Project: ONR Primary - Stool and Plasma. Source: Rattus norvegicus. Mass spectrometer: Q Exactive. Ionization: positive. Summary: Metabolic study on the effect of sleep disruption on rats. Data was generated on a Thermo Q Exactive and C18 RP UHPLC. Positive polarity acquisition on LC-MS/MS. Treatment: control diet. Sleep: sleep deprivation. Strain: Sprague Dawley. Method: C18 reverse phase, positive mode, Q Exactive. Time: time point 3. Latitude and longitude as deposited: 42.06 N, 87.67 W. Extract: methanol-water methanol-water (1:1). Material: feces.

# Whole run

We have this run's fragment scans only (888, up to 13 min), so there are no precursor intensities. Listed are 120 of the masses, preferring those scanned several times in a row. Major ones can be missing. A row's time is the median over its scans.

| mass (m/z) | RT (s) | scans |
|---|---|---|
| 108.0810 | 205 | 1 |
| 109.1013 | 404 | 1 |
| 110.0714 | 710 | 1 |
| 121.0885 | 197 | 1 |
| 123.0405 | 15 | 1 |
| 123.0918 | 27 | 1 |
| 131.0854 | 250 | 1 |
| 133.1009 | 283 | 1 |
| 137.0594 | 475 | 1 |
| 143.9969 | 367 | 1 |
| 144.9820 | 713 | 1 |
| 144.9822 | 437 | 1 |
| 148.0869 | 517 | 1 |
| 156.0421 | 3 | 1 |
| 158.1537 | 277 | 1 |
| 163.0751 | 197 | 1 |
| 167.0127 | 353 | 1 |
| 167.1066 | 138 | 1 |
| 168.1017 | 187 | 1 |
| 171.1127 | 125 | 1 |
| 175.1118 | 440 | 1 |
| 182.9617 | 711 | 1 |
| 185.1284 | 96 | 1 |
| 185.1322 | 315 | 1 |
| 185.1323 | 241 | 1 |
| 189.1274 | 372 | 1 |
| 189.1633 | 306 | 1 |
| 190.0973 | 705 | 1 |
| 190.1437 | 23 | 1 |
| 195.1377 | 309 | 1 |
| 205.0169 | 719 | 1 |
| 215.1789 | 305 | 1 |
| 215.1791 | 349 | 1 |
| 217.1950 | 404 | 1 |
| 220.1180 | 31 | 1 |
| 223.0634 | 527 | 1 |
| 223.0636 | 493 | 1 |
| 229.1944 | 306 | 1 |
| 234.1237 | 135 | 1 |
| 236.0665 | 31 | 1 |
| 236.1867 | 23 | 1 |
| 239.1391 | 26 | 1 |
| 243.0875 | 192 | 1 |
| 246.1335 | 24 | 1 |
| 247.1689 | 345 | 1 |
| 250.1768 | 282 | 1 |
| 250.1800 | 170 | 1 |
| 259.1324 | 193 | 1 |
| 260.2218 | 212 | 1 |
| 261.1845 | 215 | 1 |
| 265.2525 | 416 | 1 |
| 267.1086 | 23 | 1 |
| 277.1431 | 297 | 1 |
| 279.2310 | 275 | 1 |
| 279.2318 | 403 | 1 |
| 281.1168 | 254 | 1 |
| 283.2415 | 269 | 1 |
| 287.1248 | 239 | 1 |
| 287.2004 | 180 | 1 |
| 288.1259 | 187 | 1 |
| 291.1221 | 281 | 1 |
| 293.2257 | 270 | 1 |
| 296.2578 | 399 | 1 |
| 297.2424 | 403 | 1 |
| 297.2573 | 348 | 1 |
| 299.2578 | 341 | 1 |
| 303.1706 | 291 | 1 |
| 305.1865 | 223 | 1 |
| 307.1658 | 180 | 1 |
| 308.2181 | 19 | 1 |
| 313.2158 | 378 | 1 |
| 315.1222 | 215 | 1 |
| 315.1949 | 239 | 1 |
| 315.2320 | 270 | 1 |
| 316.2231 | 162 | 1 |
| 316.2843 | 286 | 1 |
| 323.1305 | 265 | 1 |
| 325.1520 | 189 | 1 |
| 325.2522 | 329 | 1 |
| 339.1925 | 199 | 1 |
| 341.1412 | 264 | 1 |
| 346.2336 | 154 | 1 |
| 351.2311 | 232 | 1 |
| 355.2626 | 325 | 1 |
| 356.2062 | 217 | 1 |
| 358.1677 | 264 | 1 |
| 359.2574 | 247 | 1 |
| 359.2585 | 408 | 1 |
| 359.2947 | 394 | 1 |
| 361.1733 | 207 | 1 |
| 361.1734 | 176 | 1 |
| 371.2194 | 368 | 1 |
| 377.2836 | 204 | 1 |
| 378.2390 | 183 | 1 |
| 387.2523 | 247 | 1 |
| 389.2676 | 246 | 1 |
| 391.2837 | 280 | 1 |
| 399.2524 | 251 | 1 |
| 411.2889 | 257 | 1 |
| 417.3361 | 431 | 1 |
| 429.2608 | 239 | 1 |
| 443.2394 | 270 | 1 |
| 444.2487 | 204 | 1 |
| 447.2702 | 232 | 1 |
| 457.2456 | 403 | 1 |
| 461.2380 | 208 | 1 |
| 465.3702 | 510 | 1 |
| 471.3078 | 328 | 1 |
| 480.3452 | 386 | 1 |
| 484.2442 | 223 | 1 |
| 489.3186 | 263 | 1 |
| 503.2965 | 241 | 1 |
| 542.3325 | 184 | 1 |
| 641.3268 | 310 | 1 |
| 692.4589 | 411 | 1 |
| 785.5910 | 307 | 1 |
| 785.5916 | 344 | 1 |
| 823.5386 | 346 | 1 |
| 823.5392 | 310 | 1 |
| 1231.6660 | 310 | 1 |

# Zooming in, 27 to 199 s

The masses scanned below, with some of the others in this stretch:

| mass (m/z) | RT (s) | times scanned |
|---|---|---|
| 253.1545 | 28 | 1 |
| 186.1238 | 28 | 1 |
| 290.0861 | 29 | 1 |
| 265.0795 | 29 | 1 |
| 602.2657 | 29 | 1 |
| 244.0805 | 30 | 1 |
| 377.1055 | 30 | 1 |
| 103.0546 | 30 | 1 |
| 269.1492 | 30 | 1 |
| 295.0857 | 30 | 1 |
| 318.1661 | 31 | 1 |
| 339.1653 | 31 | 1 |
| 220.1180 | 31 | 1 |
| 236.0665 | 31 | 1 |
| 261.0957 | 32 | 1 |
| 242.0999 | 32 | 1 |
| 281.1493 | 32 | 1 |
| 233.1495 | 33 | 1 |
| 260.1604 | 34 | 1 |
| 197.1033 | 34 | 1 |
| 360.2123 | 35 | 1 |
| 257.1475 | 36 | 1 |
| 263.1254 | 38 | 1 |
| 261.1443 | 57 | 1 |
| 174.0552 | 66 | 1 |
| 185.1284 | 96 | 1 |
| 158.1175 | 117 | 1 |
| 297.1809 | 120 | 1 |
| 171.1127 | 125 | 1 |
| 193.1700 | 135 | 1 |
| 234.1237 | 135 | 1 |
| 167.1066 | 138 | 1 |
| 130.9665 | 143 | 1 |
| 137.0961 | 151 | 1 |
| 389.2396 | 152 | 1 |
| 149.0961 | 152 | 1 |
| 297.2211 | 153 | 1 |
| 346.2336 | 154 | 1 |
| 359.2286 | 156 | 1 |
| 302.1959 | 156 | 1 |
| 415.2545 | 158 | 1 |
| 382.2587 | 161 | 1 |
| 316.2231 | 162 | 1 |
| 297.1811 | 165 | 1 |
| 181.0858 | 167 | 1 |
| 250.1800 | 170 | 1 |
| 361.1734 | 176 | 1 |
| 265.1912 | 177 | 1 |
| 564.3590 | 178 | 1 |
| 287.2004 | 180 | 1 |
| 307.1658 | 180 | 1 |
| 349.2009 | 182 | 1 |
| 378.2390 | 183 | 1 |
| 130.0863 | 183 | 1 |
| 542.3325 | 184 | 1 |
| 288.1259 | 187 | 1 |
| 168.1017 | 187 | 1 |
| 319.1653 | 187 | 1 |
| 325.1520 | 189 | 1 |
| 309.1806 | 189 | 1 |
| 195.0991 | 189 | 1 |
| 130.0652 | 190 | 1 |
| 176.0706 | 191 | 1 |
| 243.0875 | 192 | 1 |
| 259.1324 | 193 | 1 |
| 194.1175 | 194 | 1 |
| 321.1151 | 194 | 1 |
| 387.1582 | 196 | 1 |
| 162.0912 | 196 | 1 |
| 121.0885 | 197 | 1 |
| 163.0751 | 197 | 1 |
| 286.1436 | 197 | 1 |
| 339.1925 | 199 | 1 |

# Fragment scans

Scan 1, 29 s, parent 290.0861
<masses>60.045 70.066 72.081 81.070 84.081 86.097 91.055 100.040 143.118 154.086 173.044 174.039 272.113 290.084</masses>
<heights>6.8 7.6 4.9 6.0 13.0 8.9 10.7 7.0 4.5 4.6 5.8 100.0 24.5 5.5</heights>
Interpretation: Likely formula C10H13N5O4 ([M+Na]+, ion C10H13N5NaO4+). (p = 0.94).
Peaks:
  290.084 C10H13N5NaO4+ (precursor)
  174.039 C5H5N5NaO+
  173.044 C6H6N4NaO+
  154.086 C8H12NO2+
  100.040 C4H6NO2+
  91.055 C7H7+
  84.081 C5H10N+
  81.070 C6H9+
  72.081 C4H10N+
  70.066 C4H8N+
  60.045 C2H6NO+
Structure candidates for C10H13N5O4 [M+Na]+, most likely first:
  2'-Deoxyguanosine, N=c1nc(O)c2ncn(C3CC(O)C(CO)O3)c2[nH]1, p=0.15
  Nc1nc(=O)c2ncn(C3OC(CO)CC3O)c2[nH]1, p=0.04
  other, p=0.81

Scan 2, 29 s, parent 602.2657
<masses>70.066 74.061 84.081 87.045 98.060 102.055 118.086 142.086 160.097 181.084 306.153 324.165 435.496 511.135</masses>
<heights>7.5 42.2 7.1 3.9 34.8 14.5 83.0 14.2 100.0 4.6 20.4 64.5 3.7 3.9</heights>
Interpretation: Level 4: C24H44NO16+.
Peaks:
  324.165 C13H26NO8+
  306.153 C13H24NO7+
  160.097 C7H14NO3+

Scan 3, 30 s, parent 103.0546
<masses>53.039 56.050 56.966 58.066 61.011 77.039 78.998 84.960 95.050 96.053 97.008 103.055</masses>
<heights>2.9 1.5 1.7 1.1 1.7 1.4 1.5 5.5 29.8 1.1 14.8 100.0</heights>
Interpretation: Composition C8H7+; not identified further. This ion alone may not settle the call.

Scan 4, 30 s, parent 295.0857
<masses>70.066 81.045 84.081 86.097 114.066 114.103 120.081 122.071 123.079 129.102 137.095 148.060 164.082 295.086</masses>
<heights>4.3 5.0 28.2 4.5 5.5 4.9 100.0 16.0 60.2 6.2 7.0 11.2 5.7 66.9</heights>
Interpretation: Ion formula probably C12H15N4O3S+. (p = 0.72).
Peaks:
  295.086 C12H15N4O3S+ (precursor)
  164.082 C8H10N3O+
  123.079 C6H9N3+•
  122.071 C6H8N3+
  120.081 C8H10N+
  114.066 C4H8N3O+
  84.081 C5H10N+
  81.045 C4H5N2+
  70.066 C4H8N+
Structure candidates for C12H14N4O3S [M+H]+, most likely first:
  Cc1ncc(Cn2c(C)c(CC(=O)O)sc2=O)c(N)n1 (in silico), p=0.13
  other, p=0.87

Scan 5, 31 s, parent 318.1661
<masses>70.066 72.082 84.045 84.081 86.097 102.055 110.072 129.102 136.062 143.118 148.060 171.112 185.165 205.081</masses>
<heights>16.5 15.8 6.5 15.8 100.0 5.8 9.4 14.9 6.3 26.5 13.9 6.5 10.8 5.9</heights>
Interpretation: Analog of Leu-Glu (CC(C)CC(N)C(=O)NC(CCC(=O)O)C(=O)O); mass difference +57.0215, +C2H3NO. Ion C13H24N3O6+, neutral C13H23N3O6. The formula is firmer than the structure.
Peaks:
  205.081 C7H13N2O5+
  171.112 C8H15N2O2+
  148.060 C5H10NO4+
  143.118 C7H15N2O+
  129.102 C6H13N2O+
  110.072 C5H8N3+
  102.055 C4H8NO2+
  86.097 C5H12N+
  84.081 C5H10N+
  84.045 C4H6NO+
  72.082 C4H10N+
  70.066 C4H8N+

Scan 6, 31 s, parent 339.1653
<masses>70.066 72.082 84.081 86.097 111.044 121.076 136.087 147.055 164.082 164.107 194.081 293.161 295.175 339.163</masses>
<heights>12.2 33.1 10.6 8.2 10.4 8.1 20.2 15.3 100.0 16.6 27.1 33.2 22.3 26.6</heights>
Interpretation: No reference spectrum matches. Ranked ion formulas (unconfirmed): C15H23N4O5+, score 0.42. Precursor loses CO2 to 295.175, CH2O2 to 293.161, C8H13NO5 to 136.087. Fragments with one fitting formula: 136.087 C7H10N3+, 121.076 C7H9N2+, 111.044 C6H7O2+, 86.097 C5H12N+, 84.081 C5H10N+, 72.082 C4H10N+, 70.066 C4H8N+.

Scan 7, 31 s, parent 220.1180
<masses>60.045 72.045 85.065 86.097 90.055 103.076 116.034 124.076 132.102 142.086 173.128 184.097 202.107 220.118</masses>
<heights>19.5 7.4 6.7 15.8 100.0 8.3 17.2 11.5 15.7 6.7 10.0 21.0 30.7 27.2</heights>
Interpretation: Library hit: pantothenic acid; C9H17NO5; [M+H]+; CC(C)(CO)C(O)C(=O)NCCC(=O)O. Belongs to Organic oxygen compounds / Organooxygen compounds.
Peaks:
  220.118 C9H18NO5+ (precursor)
  202.107 C9H16NO4+ (H2O lost)
  184.097 C9H14NO3+ (2 H2O lost)
  142.086 C7H12NO2+ (C2H6O3 lost)
  124.076 C7H10NO+
  116.034 C4H6NO3+ (*C(=O)NCCC(=O)O)
  103.076 C5H11O2+ (*C(O)C(C)(C)CO)
  90.055 C3H8NO2+
  86.097 C5H12N+
  85.065 C5H9O+
  72.045 C3H6NO+

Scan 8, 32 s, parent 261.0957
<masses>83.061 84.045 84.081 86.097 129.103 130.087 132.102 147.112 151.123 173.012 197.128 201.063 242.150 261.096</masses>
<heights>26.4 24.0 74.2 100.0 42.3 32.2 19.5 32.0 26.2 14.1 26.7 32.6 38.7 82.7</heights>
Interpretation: Ion formula probably C10H14N4NaO3+. This ion alone may not settle the call. (p = 0.60).
Peaks:
  261.096 C10H14N4NaO3+ (precursor)
  201.063 C9H10N2NaO2+ (CH4N2O lost)
  130.087 C6H12NO2+
  129.103 C6H13N2O+
  86.097 C5H12N+
  84.081 C5H10N+
  84.045 C4H6NO+
  83.061 C4H7N2+

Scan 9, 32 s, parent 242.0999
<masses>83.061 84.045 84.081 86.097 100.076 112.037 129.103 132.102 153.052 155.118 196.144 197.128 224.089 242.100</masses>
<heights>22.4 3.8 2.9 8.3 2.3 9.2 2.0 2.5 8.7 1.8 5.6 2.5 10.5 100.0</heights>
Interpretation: Appears at about the same time as scan 7, and together they fit one molecule, C9H17NO5, as [M+H]+ there and [M+Na]+ here. Likely pantothenic acid, CC(C)(CO)C(O)C(=O)NCCC(=O)O (C9H17NO5, [M+Na]+). (p = 0.85). Likely class: Organooxygen compounds.
Peaks:
  242.100 C9H17NNaO5+ (precursor)
  224.089 C9H15NNaO4+ (H2O lost)
  153.052 C6H10NaO3+ (C3H7NO2 lost)
  132.102 C6H14NO2+
  112.037 C3H7NNaO2+
  100.076 C5H10NO+
  86.097 C5H12N+
  84.081 C5H10N+
  84.045 C4H6NO+
Structure candidates for C9H17NO5 [M+Na]+, most likely first:
  pantothenic acid, CC(C)(CO)C(O)C(=O)NCCC(=O)O, p=0.85
  other, p=0.15

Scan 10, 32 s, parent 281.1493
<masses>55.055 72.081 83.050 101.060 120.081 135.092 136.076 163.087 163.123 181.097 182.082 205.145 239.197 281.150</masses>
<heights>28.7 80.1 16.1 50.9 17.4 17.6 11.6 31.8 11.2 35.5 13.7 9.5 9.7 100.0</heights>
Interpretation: Composition C14H21N2O4+; not identified further. (p = 0.96). Likely class: Carboxylic acids and derivatives. This scan alone may not settle the call.
Peaks:
  281.150 C14H21N2O4+ (precursor)
  205.145 C13H19NO+•
  182.082 C9H12NO3+ (C5H9NO lost)
  181.097 C9H13N2O2+
  163.123 C10H15N2+
  163.087 C9H11N2O+
  136.076 C8H10NO+
  135.092 C8H11N2+
  120.081 C8H10N+
  101.060 C5H9O2+
  83.050 C5H7O+
  72.081 C4H10N+
  55.055 C4H7+

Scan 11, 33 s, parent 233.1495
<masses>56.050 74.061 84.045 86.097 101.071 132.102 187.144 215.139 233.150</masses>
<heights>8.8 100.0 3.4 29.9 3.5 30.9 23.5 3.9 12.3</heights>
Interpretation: Likely formula C10H20N2O4 ([M+H]+, ion C10H21N2O4+). (p = 0.99).
Peaks:
  233.150 C10H21N2O4+ (precursor)
  187.144 C9H19N2O2+ (CH2O2 lost)
  132.102 C6H14NO2+
  86.097 C5H12N+
  74.061 C3H8NO+
  56.050 C3H6N+

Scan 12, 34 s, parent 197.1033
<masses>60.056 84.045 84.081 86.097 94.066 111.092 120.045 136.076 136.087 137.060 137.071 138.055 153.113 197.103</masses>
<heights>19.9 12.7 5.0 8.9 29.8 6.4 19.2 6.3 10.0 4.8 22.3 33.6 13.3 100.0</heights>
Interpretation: Ion formula probably C8H13N4O2+. (p = 0.75).
Peaks:
  197.103 C8H13N4O2+ (precursor)
  153.113 C7H13N4+ (CO2 lost)
  138.055 C7H8NO2+ (CH5N3 lost)
  137.071 C7H9N2O+ (CH4N2O lost)
  136.087 C7H10N3+ (CH3NO2 lost)
  120.045 C7H6NO+ (CH7N3O lost)
  111.092 C6H11N2+ (C2H2N2O2 lost)
  94.066 C6H8N+
  86.097 C5H12N+
  84.081 C5H10N+
  84.045 C4H6NO+

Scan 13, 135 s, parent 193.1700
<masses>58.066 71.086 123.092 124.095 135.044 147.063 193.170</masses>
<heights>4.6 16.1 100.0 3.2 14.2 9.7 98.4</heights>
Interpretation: Ion formula probably C12H21N2+. (p = 0.88).
Peaks:
  193.170 C12H21N2+ (precursor)
  123.092 C7H11N2+ (C5H10 lost)
  71.086 C5H11+
  58.066 C3H8N+

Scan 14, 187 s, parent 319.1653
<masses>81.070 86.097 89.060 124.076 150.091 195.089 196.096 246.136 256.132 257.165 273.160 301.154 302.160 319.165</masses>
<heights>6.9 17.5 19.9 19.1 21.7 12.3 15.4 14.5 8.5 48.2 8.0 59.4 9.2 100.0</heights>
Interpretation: Likely formula C17H22N2O4 ([M+H]+, ion C17H23N2O4+). This scan alone may not settle the call. (p = 0.85).
Peaks:
  319.165 C17H23N2O4+ (precursor)
  301.154 C17H21N2O3+ (H2O lost)
  273.160 C16H21N2O2+ (CH2O2 lost)
  257.165 C16H21N2O+ (CH2O3 lost)
  256.132 C16H18NO2+ (CH5NO2 lost)
  246.136 C14H18N2O2+•
  196.096 C10H14NO3+
  195.089 C10H13NO3+•
  150.091 C9H12NO+
  124.076 C7H10NO+
  86.097 C5H12N+
  81.070 C6H9+

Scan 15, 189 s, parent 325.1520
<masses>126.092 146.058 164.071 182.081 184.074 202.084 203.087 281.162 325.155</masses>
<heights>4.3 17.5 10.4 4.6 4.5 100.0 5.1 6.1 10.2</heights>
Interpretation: Likely formula C17H22N2O3 ([M+Na]+, ion C17H22N2NaO3+). (p = 0.70).
Peaks:
  325.155 C17H22N2NaO3+ (precursor)
  281.162 C16H22N2NaO+ (CO2 lost)
  202.084 C10H13NNaO2+
  182.081 C9H12NO3+
  164.071 C9H10NO2+
  146.058 C7H9NNaO+
  126.092 C7H12NO+

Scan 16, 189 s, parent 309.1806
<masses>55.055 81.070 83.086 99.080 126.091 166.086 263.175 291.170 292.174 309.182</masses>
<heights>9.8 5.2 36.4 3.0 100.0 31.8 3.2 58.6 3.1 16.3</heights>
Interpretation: Ion formula probably C16H25N2O4+. The call may need more than this one scan. (p = 0.69).
Peaks:
  309.182 C16H25N2O4+ (precursor)
  291.170 C16H23N2O3+ (H2O lost)
  166.086 C9H12NO2+
  126.091 C7H12NO+
  83.086 C6H11+
  81.070 C6H9+
  55.055 C4H7+

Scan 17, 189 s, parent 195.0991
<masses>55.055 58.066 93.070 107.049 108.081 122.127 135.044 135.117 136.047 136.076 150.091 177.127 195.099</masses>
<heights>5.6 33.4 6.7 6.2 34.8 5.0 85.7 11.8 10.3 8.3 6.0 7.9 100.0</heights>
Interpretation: Ion formula probably C9H16NaO3+. This ion alone may not settle the call.

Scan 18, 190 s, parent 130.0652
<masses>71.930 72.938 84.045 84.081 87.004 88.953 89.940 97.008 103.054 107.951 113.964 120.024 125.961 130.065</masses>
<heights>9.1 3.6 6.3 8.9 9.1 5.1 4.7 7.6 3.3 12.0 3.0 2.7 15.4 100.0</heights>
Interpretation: Ion formula probably C9H8N+.

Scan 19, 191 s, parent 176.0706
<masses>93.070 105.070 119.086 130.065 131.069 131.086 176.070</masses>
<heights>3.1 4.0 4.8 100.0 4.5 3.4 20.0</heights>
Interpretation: Likely Indole-3-acetic acid, O=C(O)Cc1c[nH]c2ccccc12 (C10H9NO2, [M+H]+). (p = 0.76). Likely class: Indoles and derivatives.
Peaks:
  176.070 C10H10NO2+ (precursor)
  130.065 C9H8N+ indolylmethyl (quinolinium)
Structure candidates for C10H9NO2 [M+H]+, most likely first:
  Indole-3-acetic acid, O=C(O)Cc1c[nH]c2ccccc12, p=0.76
  other, p=0.24

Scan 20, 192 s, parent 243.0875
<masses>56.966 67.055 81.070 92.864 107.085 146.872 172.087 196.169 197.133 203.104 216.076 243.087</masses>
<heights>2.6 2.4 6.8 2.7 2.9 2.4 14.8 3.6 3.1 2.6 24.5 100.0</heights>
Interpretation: Tentatively lumichrome, Cc1cc2nc3[nH]c(=O)[nH]c(=O)c3nc2cc1C (C12H10N4O2, [M+H]+). (p = 0.56).
Peaks:
  243.087 C12H11N4O2+ (precursor)
  216.076 C11H10N3O2+ (HCN lost)
  172.087 C10H10N3+ (C2HNO2 lost)
  67.055 C5H7+
Structure candidates for C12H10N4O2 [M+H]+, most likely first:
  lumichrome, Cc1cc2nc3[nH]c(=O)[nH]c(=O)c3nc2cc1C, p=0.56
  Cc1cc(C)c2nc3c(=O)[nH][nH]c(=O)c3nc2c1, p=0.11
  Cc1nc2cc3c(=O)[nH][nH]c(=O)c3cc2nc1C, p=0.05
  6,7-dimethyl-1H-benzo[g]pteridine-2,4-dione, Cc1ccc2nc3[nH]c(=O)[nH]c(=O)c3nc2c1C, p=0.04
  other, p=0.24

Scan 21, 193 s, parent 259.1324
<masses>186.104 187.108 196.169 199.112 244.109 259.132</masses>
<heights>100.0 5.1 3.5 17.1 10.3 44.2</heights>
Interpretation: Likely formula C16H18O3 ([M+H]+, ion C16H19O3+). (p = 0.79).
Peaks:
  259.132 C16H19O3+ (precursor)
  244.109 C15H16O3+•
  199.112 C14H15O+ (C2H4O2 lost)
  186.104 C13H14O+•

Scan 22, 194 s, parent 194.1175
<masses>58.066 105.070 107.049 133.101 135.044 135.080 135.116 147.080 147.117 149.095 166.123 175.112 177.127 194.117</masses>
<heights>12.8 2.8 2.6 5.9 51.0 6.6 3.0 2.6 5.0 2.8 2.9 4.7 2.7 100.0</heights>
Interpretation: Tentatively (4-carboxyphenyl)methyl-trimethylazanium, C[N+](C)(C)Cc1ccc(C(=O)O)cc1 (C11H16NO2, [M]+). (p = 0.50).
Peaks:
  194.117 C11H16NO2+ (precursor)
  166.123 C10H16NO+ (CO lost)
  149.095 C10H13O+ (CH3NO lost)
  147.080 C10H11O+ (CH5NO lost)
  135.116 C10H15+ (CHNO2 lost)
  135.080 C9H11O+ (C2H5NO lost)
  135.044 C8H7O2+ (C3H9N lost)
  133.101 C10H13+ (CH3NO2 lost)
  107.049 C7H7O+ (C4H9NO lost)
  105.070 C8H9+ (C3H7NO2 lost)
  58.066 C3H8N+
Structure candidates for C11H16NO2 [M]+, most likely first:
  (4-carboxyphenyl)methyl-trimethylazanium, C[N+](C)(C)Cc1ccc(C(=O)O)cc1, p=0.50
  (3-carboxyphenyl)methyl-trimethylazanium, C[N+](C)(C)Cc1cccc(C(=O)O)c1, p=0.06
  other, p=0.44

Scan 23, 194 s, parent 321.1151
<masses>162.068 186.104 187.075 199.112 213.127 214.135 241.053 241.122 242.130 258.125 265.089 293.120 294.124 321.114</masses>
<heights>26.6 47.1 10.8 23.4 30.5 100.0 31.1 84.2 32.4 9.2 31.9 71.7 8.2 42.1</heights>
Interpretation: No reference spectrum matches. Ranked ion formulas (unconfirmed): C17H21O4S+, score 0.88. The first would be C17H20O4S as [M+H]+. If C17H21O4S+: assigned product ions: 293.120 C16H21O3S+, 265.089 C14H17O3S+, 241.122 C16H17O2+, 241.053 C11H13O4S+, 213.127 C15H17O+, 199.112 C14H15O+, 187.075 C12H11O2+. Precursor loses CO to 293.120.

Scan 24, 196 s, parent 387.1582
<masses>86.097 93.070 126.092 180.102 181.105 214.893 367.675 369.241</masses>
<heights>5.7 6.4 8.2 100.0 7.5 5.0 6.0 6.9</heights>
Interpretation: Ion formula probably C17H27N2O6S+. This scan alone may not settle the call. (p = 0.80).
Peaks:
  180.102 C10H14NO2+
  126.092 C7H12NO+
  93.070 C7H9+
  86.097 C5H12N+

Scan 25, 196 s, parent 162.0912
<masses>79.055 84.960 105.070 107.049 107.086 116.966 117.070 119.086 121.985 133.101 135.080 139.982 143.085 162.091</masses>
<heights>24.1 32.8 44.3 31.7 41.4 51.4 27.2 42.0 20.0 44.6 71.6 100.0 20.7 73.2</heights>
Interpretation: Composition C10H12NO+; not identified further.

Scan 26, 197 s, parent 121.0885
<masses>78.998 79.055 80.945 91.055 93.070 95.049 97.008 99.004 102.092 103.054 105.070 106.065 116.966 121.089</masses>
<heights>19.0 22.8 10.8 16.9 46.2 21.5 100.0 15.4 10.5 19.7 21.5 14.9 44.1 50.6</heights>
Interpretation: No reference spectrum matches. No formula scored well. Fragments with one fitting formula: 106.065 C7H8N+, 105.070 C8H9+, 93.070 C7H9+, 91.055 C7H7+, 79.055 C6H7+.

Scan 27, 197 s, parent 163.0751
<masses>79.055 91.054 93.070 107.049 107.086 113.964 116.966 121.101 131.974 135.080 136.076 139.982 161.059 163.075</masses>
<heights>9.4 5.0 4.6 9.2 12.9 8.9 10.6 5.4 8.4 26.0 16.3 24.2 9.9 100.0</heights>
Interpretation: Composition C10H11O2+; not identified further.

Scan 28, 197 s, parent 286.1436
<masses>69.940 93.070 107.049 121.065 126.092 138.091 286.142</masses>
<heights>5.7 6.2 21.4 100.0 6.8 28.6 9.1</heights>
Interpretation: Likely 3-(4-hydroxyphenyl)-N-[2-(4-hydroxyphenyl)ethyl]propanamide, O=C(CCc1ccc(O)cc1)NCCc1ccc(O)cc1 (C17H19NO3, [M+H]+). (p = 0.72). Likely class: Phenols.
Peaks:
  286.142 C17H20NO3+ (precursor)
  138.091 C8H12NO+ (*NCCc1ccc(O)cc1)
  121.065 C8H9O+ (*CCc1ccc(O)cc1)
  107.049 C7H7O+ hydroxybenzyl
  93.070 C7H9+
Structure candidates for C17H19NO3 [M+H]+, most likely first:
  3-(4-hydroxyphenyl)-N-[2-(4-hydroxyphenyl)ethyl]propanamide, O=C(CCc1ccc(O)cc1)NCCc1ccc(O)cc1, p=0.72
  other, p=0.28

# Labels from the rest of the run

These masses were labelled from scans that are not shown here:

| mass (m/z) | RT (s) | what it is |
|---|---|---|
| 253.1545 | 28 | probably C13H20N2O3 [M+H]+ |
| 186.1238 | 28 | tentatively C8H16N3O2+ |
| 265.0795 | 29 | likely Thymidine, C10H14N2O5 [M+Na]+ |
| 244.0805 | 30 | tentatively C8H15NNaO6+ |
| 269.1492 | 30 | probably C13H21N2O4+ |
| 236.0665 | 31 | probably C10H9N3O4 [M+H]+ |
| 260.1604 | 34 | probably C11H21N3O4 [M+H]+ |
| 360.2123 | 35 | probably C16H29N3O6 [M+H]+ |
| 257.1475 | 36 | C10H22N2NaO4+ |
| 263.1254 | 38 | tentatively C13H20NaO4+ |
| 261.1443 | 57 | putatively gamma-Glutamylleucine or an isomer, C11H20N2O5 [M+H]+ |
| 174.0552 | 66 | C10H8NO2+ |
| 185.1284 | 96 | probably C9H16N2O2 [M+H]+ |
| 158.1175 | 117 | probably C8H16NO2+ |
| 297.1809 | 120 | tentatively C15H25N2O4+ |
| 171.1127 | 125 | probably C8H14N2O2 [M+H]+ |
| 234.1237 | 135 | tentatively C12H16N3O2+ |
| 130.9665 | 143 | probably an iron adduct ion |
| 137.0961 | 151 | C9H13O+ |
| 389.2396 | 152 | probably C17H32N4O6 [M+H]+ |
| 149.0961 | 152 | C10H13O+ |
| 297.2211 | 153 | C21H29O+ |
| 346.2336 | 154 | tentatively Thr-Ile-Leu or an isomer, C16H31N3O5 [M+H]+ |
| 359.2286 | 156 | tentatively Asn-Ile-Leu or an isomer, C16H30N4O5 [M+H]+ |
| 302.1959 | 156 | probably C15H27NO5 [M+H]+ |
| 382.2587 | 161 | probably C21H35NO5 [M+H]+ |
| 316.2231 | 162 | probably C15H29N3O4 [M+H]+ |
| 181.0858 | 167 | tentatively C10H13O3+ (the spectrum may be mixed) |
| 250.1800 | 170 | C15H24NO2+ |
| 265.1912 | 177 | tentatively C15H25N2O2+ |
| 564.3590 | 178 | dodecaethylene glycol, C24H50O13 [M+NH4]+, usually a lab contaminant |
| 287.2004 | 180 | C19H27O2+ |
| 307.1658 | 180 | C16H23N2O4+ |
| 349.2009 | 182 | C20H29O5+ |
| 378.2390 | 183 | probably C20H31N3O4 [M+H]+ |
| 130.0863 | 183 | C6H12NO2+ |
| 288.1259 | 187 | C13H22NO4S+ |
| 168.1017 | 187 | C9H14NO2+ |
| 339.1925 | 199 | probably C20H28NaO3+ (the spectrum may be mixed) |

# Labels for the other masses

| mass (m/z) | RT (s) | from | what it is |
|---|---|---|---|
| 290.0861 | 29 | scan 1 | probably C10H13N5O4 [M+Na]+ |
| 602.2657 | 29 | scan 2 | C24H44NO16+ |
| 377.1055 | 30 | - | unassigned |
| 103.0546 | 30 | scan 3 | probably C8H7+ |
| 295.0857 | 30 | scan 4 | tentatively C12H15N4O3S+ |
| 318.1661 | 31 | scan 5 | C13H24N3O6+ |
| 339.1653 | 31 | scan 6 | unassigned |
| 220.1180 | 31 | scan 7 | putatively pantothenic acid, C9H17NO5 [M+H]+ |
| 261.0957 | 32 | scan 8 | tentatively C10H14N4NaO3+ |
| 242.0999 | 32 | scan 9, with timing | probably [M+Na]+ of the molecule that gives 220.1180 (putatively pantothenic acid) |
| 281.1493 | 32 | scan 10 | probably C14H21N2O4+ |
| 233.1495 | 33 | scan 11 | probably C10H20N2O4 [M+H]+ |
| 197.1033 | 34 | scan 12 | tentatively C8H13N4O2+ |
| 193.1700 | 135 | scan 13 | tentatively C12H21N2+ |
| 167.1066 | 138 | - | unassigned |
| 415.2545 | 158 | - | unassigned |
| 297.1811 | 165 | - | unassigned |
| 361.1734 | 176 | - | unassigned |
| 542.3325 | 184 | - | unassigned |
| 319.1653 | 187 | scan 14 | probably C17H22N2O4 [M+H]+ |
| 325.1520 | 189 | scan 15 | probably C17H22N2O3 [M+Na]+ |
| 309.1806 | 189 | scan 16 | tentatively C16H25N2O4+ |
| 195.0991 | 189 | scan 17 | tentatively C9H16NaO3+ |
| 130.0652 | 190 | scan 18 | tentatively C9H8N+ |
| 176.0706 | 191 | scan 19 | likely Indole-3-acetic acid, C10H9NO2 [M+H]+ |
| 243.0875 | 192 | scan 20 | tentatively lumichrome, C12H10N4O2 [M+H]+ |
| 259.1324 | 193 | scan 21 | probably C16H18O3 [M+H]+ |
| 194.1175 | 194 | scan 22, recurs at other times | tentatively (4-carboxyphenyl)methyl-trimethylazanium, C11H16NO2 [M]+, usually a lab contaminant (perhaps background, or a peak's tail) |
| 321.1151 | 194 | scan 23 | unassigned |
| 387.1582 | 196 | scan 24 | tentatively C17H27N2O6S+ |
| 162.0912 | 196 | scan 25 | probably C10H12NO+ |
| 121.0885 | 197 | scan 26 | unassigned |
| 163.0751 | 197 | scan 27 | probably C10H11O2+ |
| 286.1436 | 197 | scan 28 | likely 3-(4-hydroxyphenyl)-N-[2-(4-hydroxyphenyl)ethyl]propanamide, C17H19NO3 [M+H]+ |

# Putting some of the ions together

- At 31 s, 2 masses probably come from one molecule, putatively pantothenic acid (C9H17NO5): 220.1180 [M+H]+ and 242.0999 [M+Na]+.